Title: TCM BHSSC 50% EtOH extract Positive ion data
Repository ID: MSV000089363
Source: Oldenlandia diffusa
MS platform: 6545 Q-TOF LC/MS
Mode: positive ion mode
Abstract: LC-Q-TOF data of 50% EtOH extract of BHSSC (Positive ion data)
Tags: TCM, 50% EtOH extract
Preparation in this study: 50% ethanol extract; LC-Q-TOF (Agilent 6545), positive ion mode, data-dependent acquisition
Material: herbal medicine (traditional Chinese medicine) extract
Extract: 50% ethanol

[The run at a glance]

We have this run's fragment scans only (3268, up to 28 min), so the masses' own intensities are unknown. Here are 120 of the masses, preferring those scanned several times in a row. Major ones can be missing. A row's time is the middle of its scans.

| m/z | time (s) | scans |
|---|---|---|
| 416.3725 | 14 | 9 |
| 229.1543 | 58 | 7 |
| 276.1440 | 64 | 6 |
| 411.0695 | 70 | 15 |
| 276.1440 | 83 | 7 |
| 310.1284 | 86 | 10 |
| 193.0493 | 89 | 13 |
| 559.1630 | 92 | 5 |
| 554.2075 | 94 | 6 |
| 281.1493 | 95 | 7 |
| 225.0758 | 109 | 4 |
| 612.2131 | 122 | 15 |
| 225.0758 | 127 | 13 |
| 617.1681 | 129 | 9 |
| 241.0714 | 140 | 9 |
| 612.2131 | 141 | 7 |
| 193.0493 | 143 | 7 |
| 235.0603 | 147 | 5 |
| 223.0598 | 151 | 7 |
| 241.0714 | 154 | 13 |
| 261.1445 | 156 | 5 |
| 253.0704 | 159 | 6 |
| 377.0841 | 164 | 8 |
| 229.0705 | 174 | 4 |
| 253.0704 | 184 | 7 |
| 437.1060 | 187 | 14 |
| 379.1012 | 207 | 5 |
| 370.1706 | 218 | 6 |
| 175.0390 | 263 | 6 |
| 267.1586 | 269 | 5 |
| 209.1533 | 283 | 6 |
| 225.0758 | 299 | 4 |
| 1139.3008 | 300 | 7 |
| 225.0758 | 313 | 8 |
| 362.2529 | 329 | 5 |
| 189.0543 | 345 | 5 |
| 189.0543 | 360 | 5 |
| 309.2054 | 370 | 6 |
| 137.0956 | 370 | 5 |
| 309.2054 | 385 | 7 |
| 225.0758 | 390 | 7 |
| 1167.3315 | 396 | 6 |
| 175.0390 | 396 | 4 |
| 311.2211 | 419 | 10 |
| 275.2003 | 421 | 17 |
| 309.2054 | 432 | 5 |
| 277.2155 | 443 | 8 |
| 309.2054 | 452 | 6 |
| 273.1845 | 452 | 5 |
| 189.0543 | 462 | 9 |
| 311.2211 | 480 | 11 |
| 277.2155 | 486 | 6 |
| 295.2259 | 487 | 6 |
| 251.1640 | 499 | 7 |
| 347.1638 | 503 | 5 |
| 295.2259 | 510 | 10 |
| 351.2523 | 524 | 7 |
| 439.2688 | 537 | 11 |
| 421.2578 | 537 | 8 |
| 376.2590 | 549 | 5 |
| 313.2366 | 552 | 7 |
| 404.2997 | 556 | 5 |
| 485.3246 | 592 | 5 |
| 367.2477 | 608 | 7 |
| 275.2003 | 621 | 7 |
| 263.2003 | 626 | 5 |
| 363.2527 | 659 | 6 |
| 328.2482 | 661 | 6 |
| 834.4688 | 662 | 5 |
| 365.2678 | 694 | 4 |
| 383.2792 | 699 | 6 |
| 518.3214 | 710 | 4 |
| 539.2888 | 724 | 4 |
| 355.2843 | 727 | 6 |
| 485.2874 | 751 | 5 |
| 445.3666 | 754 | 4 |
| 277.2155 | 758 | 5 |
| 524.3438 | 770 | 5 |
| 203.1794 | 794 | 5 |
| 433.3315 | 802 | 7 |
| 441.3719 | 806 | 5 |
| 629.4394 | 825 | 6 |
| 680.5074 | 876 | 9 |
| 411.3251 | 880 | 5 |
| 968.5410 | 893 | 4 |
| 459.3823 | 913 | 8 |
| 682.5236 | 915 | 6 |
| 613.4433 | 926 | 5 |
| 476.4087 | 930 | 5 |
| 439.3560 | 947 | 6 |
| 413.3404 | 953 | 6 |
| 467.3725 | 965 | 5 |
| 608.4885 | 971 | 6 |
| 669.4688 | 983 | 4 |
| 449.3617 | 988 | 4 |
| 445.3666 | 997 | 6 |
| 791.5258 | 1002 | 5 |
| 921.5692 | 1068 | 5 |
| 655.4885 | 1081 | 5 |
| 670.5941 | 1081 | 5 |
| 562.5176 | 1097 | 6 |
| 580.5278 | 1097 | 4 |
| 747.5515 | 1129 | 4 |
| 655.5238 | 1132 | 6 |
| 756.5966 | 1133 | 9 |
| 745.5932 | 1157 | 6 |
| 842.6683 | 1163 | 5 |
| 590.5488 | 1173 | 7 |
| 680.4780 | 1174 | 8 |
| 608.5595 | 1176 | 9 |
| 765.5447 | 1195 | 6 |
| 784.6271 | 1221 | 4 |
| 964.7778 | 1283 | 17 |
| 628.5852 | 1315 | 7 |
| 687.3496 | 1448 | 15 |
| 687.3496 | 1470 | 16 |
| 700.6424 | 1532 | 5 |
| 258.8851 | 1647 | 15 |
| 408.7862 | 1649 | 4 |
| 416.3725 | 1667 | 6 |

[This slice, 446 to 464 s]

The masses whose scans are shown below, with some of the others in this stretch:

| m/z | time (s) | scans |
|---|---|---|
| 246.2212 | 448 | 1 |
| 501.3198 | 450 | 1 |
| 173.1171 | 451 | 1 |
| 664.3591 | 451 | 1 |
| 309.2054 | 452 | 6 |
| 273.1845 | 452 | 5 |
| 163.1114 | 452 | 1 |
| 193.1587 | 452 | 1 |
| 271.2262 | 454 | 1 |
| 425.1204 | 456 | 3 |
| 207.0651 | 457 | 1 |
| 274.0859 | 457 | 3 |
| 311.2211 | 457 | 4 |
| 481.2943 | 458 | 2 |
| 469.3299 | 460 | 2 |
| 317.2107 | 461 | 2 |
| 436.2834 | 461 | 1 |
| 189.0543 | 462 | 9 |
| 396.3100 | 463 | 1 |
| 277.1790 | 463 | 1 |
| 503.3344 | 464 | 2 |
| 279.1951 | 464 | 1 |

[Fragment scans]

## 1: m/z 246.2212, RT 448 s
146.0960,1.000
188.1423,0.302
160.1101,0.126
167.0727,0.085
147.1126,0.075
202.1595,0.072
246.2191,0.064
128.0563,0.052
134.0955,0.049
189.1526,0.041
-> Ion C17H28N+, likely [M+H]+ of C17H27N; structure open.
Annotated peaks:
  134.0955 = C9H12N+ (loss of C8H16)
  146.0960 = C10H12N+ (loss of C7H16)
  188.1423 = C13H18N+ (loss of C4H10)
  246.2191 = C17H28N+ (precursor)

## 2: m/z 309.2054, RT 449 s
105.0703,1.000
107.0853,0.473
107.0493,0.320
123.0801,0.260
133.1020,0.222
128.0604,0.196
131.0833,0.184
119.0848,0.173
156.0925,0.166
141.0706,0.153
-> The ion is C18H29O4+.
Annotated peaks:
  105.0703 = C8H9+
  107.0493 = C7H7O+
  107.0853 = C8H11+
  119.0848 = C9H11+ (loss of C9H18O4)
  123.0801 = C8H11O+ (loss of C10H18O3)
  156.0925 = C12H12+•

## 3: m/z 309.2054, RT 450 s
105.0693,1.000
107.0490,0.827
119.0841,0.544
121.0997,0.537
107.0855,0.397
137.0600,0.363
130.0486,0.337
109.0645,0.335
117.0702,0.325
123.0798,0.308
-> The ion is C18H29O4+.
Annotated peaks:
  105.0693 = C8H9+
  107.0490 = C7H7O+
  107.0855 = C8H11+
  109.0645 = C7H9O+
  117.0702 = C9H9+ (loss of C9H20O4)
  119.0841 = C9H11+ (loss of C9H18O4)
  123.0798 = C8H11O+ (loss of C10H18O3)
  137.0600 = C8H9O2+ (loss of C10H20O2)

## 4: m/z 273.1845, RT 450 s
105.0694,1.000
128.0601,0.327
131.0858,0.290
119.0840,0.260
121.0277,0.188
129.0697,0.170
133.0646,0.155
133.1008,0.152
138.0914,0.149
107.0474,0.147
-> The ion is C18H25O2+.
Annotated peaks:
  105.0694 = C8H9+ (loss of C10H16O2)
  119.0840 = C9H11+ (loss of C9H14O2)
  121.0277 = C7H5O2+ (loss of C11H20)
  129.0697 = C10H9+ (loss of C8H16O2)
  131.0858 = C10H11+ (loss of C8H14O2)
  133.0646 = C9H9O+ (loss of C9H16O)

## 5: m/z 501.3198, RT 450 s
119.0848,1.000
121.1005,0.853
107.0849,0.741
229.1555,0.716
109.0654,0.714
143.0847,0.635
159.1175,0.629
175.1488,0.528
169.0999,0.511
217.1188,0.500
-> The ion is C30H45O6+.

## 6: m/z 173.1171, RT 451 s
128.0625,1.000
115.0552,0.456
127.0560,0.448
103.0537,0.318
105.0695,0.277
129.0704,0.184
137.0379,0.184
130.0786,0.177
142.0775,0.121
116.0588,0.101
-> Formula: undetermined. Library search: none.

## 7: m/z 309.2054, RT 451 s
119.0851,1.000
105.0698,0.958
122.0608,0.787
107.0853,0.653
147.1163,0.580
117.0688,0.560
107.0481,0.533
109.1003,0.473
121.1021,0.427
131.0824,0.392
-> The ion is C18H29O4+.

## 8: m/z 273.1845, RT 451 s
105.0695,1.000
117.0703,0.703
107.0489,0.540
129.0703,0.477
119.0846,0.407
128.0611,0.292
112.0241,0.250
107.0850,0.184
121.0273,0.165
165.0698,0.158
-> The ion is C18H25O2+.
Annotated peaks:
  105.0695 = C8H9+ (loss of C10H16O2)
  107.0489 = C7H7O+ (loss of C11H18O)
  107.0850 = C8H11+ (loss of C10H14O2)
  119.0846 = C9H11+ (loss of C9H14O2)
  121.0273 = C7H5O2+ (loss of C11H20)
  128.0611 = C10H8+•

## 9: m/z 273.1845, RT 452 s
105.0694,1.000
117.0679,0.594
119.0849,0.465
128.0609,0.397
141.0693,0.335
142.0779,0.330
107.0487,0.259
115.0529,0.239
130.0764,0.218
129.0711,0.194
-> The ion is C18H25O2+.
Annotated peaks:
  105.0694 = C8H9+ (loss of C10H16O2)
  107.0487 = C7H7O+ (loss of C11H18O)
  115.0529 = C9H7+ (loss of C9H18O2)
  119.0849 = C9H11+ (loss of C9H14O2)
  128.0609 = C10H8+•
  130.0764 = C10H10+•
  141.0693 = C11H9+ (loss of C7H16O2)
  142.0779 = C11H10+•

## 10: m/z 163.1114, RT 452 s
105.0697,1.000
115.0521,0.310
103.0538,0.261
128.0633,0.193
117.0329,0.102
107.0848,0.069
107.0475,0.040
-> Ion C11H15O+, likely [M+H]+ of C11H14O; structure open.
Chance of each structure for C11H14O [M+H]+:
  4-(4-Methylphenyl)-2-butanone, CC(=O)CCc1ccc(C)cc1: 0.39
  Cc1ccc(CC(C)C=O)cc1: 0.06
  not listed: 0.55
Annotated peaks:
  103.0538 = C8H7+ (loss of C3H8O)
  105.0697 = C8H9+ (loss of C3H6O)
  107.0848 = C8H11+ (loss of C3H4O)

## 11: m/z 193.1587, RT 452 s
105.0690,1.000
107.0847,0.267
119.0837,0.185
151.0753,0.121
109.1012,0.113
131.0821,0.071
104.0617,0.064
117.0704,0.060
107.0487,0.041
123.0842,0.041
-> Tentative composition C13H21O+.
Annotated peaks:
  105.0690 = C8H9+ (loss of C5H12O)
  107.0487 = C7H7O+ (loss of C6H14)
  107.0847 = C8H11+ (loss of C5H10O)
  109.1012 = C8H13+ (loss of C5H8O)

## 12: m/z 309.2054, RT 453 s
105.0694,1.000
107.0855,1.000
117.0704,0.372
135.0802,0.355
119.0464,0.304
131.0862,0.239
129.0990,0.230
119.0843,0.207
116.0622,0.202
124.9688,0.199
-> The ion is C18H29O4+.

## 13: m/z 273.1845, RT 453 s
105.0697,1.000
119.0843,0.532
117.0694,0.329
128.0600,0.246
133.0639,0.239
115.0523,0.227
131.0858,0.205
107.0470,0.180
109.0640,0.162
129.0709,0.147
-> The ion is C18H25O2+. A better scan would help confirm this.
Annotated peaks:
  105.0697 = C8H9+ (loss of C10H16O2)
  109.0640 = C7H9O+ (loss of C11H16O)
  117.0694 = C9H9+ (loss of C9H16O2)
  119.0843 = C9H11+ (loss of C9H14O2)
  131.0858 = C10H11+ (loss of C8H14O2)
  133.0639 = C9H9O+ (loss of C9H16O)

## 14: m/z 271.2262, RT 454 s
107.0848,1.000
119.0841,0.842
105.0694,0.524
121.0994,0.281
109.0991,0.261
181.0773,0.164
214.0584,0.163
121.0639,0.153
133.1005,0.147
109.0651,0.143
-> The ion is C16H31O3+.
Annotated peaks:
  105.0694 = C8H9+
  107.0848 = C8H11+
  109.0651 = C7H9O+
  119.0841 = C9H11+
  121.0639 = C8H9O+

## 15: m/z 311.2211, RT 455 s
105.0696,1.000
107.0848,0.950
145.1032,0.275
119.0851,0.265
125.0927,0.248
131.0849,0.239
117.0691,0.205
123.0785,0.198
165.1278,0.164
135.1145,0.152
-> Ion C18H31O4+, likely [M+H]+ of C18H30O4; structure open.
Annotated peaks:
  105.0696 = C8H9+
  107.0848 = C8H11+
  117.0691 = C9H9+
  119.0851 = C9H11+ (loss of C9H20O4)
  131.0849 = C10H11+

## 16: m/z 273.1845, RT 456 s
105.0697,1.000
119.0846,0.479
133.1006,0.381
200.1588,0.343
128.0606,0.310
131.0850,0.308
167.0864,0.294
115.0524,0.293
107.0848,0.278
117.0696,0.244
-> The ion is C18H25O2+.
Annotated peaks:
  105.0697 = C8H9+ (loss of C10H16O2)
  107.0848 = C8H11+ (loss of C10H14O2)
  117.0696 = C9H9+ (loss of C9H16O2)
  119.0846 = C9H11+ (loss of C9H14O2)
  128.0606 = C10H8+•
  131.0850 = C10H11+ (loss of C8H14O2)

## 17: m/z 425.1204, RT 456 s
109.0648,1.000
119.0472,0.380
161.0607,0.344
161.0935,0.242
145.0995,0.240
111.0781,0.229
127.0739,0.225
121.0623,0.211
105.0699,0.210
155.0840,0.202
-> Small ions: 109.0648 C7H9O+, 105.0699 C8H9+. Formula: undetermined. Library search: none.

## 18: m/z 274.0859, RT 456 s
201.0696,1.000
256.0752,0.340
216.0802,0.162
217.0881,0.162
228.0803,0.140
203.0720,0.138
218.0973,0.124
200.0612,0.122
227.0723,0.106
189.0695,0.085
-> Ion C18H12NO2+, likely [M+H]+ of C18H11NO2; structure open.
Annotated peaks:
  189.0695 = C15H9+ (loss of C3H3NO2)
  201.0696 = C16H9+ (loss of C2H3NO2)
  216.0802 = C16H10N+ (loss of C2H2O2)
  217.0881 = C16H11N+•
  227.0723 = C17H9N+•
  228.0803 = C17H10N+ (loss of CH2O2)
  256.0752 = C18H10NO+ (loss of H2O)

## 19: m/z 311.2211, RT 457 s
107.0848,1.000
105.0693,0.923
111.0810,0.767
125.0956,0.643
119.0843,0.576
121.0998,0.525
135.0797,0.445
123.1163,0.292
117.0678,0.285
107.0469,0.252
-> Ion C18H31O4+, likely [M+H]+ of C18H30O4; structure open.
Annotated peaks:
  105.0693 = C8H9+
  107.0848 = C8H11+
  119.0843 = C9H11+ (loss of C9H20O4)
  123.1163 = C9H15+ (loss of C9H16O4)
  125.0956 = C8H13O+ (loss of C10H18O3)
  135.0797 = C9H11O+ (loss of C9H20O3)

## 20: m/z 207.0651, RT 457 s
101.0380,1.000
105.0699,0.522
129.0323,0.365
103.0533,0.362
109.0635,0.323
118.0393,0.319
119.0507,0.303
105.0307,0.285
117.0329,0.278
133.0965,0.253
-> Tentative composition C11H11O4+. This ion alone may not settle the call.
Annotated peaks:
  101.0380 = C8H5+ (loss of C3H6O4)
  103.0533 = C8H7+ (loss of C3H4O4)
  105.0699 = C8H9+ (loss of C3H2O4)
  109.0635 = C7H9O+ (loss of C4H2O3)
  117.0329 = C8H5O+ (loss of C3H6O3)
  129.0323 = C9H5O+ (loss of C2H6O3)

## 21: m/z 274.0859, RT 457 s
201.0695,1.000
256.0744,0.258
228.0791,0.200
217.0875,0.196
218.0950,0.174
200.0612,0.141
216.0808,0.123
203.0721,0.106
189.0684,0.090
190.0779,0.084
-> Ion C18H12NO2+, likely [M+H]+ of C18H11NO2; structure open.
Annotated peaks:
  189.0684 = C15H9+ (loss of C3H3NO2)
  201.0695 = C16H9+ (loss of C2H3NO2)
  217.0875 = C16H11N+•
  218.0950 = C16H12N+ (loss of C2O2)
  228.0791 = C17H10N+ (loss of CH2O2)
  256.0744 = C18H10NO+ (loss of H2O)

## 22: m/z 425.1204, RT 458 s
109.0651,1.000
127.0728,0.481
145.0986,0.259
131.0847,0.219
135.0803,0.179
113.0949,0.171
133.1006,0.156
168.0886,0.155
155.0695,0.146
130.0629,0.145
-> Small ions: 155.0695 C8H11O3+, 135.0803 C9H11O+, 131.0847 C10H11+. Formula: undetermined. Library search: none.

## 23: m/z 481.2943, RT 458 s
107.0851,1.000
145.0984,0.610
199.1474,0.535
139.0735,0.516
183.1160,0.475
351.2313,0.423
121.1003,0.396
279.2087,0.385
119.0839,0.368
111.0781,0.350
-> Tentative composition C30H41O5+. This ion alone may not settle the call.

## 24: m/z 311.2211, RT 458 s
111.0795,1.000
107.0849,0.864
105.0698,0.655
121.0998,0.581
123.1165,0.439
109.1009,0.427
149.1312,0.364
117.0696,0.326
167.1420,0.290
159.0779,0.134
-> Ion C18H31O4+, likely [M+H]+ of C18H30O4; structure open.
Annotated peaks:
  105.0698 = C8H9+
  107.0849 = C8H11+
  109.1009 = C8H13+
  111.0795 = C7H11O+
  117.0696 = C9H9+
  123.1165 = C9H15+ (loss of C9H16O4)
  149.1312 = C11H17+ (loss of C7H14O4)
  167.1420 = C11H19O+ (loss of C7H12O3)

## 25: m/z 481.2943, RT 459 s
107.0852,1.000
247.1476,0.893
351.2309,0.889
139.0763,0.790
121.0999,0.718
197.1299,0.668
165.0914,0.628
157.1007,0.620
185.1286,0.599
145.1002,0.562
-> Tentative composition C30H41O5+. This ion alone may not settle the call.
Annotated peaks:
  107.0852 = C8H11+
  145.1002 = C11H13+
  157.1007 = C12H13+
  247.1476 = C19H19+
  351.2309 = C24H31O2+ (loss of C6H10O3)

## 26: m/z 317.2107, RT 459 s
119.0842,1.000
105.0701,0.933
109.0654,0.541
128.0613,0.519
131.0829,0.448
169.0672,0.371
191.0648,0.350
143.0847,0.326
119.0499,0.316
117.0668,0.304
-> The ion is C20H29O3+.

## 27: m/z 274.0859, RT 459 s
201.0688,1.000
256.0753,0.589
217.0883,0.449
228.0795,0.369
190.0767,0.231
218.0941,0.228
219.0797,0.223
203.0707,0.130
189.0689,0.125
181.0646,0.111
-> Ion C18H12NO2+, likely [M+H]+ of C18H11NO2; structure open.
Annotated peaks:
  181.0646 = C13H9O+ (loss of C5H3NO)
  189.0689 = C15H9+ (loss of C3H3NO2)
  190.0767 = C15H10+•
  201.0688 = C16H9+ (loss of C2H3NO2)
  217.0883 = C16H11N+•
  219.0797 = C16H11O+ (loss of C2HNO)
  228.0795 = C17H10N+ (loss of CH2O2)
  256.0753 = C18H10NO+ (loss of H2O)

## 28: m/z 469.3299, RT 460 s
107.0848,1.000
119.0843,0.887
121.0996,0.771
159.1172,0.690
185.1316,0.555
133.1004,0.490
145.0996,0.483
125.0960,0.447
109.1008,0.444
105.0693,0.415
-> Ion C30H45O4+, likely [M+H]+ of C30H44O4; structure open. Likely class: Prenol lipids.
Annotated peaks:
  105.0693 = C8H9+
  107.0848 = C8H11+
  109.1008 = C8H13+
  119.0843 = C9H11+
  125.0960 = C8H13O+
  145.0996 = C11H13+
  185.1316 = C14H17+

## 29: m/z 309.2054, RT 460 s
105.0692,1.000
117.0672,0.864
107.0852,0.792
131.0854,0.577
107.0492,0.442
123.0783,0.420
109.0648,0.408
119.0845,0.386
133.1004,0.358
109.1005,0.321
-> The ion is C18H29O4+.
Annotated peaks:
  105.0692 = C8H9+
  107.0492 = C7H7O+
  107.0852 = C8H11+
  109.0648 = C7H9O+
  109.1005 = C8H13+
  119.0845 = C9H11+ (loss of C9H18O4)
  131.0854 = C10H11+ (loss of C8H18O4)

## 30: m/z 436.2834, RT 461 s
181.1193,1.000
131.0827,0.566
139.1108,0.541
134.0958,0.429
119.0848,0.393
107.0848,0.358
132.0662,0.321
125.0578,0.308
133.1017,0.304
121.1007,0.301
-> Small ions: 139.1108 C9H15O+, 134.0958 C9H12N+, 119.0848 C9H11+, 107.0848 C8H11+. Formula: undetermined. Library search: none.

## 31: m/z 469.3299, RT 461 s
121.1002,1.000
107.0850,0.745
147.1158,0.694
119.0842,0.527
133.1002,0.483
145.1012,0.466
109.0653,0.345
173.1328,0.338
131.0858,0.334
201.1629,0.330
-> Ion C30H45O4+, likely [M+H]+ of C30H44O4; structure open.
Annotated peaks:
  107.0850 = C8H11+
  119.0842 = C9H11+
  131.0858 = C10H11+
  145.1012 = C11H13+
  147.1158 = C11H15+
  201.1629 = C15H21+

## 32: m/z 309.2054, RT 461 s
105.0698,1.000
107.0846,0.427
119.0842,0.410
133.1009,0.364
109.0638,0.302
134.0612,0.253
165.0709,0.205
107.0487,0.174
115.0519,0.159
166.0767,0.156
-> The ion is C18H29O4+.
Annotated peaks:
  105.0698 = C8H9+
  107.0487 = C7H7O+
  107.0846 = C8H11+
  109.0638 = C7H9O+
  119.0842 = C9H11+ (loss of C9H18O4)
  166.0767 = C13H10+•

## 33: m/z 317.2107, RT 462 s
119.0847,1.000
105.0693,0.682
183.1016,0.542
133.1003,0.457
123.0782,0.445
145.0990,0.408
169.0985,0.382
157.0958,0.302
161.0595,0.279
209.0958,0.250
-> The ion is C20H29O3+.
Annotated peaks:
  105.0693 = C8H9+
  119.0847 = C9H11+ (loss of C11H18O3)
  161.0595 = C10H9O2+ (loss of C10H20O)
  183.1016 = C10H15O3+ (loss of C10H14)

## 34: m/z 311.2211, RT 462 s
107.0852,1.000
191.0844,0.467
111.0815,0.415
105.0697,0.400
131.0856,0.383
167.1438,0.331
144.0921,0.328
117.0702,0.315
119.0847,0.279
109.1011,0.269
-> Tentative composition C18H31O4+.
Annotated peaks:
  105.0697 = C8H9+
  107.0852 = C8H11+
  109.1011 = C8H13+
  117.0702 = C9H9+
  119.0847 = C9H11+ (loss of C9H20O4)
  131.0856 = C10H11+
  144.0921 = C11H12+•

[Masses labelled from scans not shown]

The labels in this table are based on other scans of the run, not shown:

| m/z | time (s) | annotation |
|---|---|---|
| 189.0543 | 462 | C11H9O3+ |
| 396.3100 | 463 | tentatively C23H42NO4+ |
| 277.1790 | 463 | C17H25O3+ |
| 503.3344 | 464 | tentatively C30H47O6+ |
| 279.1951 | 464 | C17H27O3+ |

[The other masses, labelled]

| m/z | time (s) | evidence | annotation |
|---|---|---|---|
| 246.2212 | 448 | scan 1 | probably C17H27N [M+H]+ |
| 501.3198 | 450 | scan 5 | probably C30H45O6+ |
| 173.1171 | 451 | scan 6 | unlabelled |
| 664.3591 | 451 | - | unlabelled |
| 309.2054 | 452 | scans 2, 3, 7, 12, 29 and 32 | C18H29O4+ |
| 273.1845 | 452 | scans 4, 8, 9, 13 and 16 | C18H25O2+ |
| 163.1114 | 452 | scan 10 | probably C11H14O [M+H]+ |
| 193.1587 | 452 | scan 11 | tentatively C13H21O+ |
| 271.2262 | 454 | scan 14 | C16H31O3+ |
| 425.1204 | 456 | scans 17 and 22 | unlabelled |
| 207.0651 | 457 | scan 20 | tentatively C11H11O4+ |
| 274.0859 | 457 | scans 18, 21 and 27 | probably C18H11NO2 [M+H]+ |
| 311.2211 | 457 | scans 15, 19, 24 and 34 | probably C18H30O4 [M+H]+ |
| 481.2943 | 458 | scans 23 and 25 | tentatively C30H41O5+ |
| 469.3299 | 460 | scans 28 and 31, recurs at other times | probably C30H44O4 [M+H]+ (perhaps background, or a peak's tail) |
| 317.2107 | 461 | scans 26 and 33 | probably C20H29O3+ |
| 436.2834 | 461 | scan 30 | unlabelled |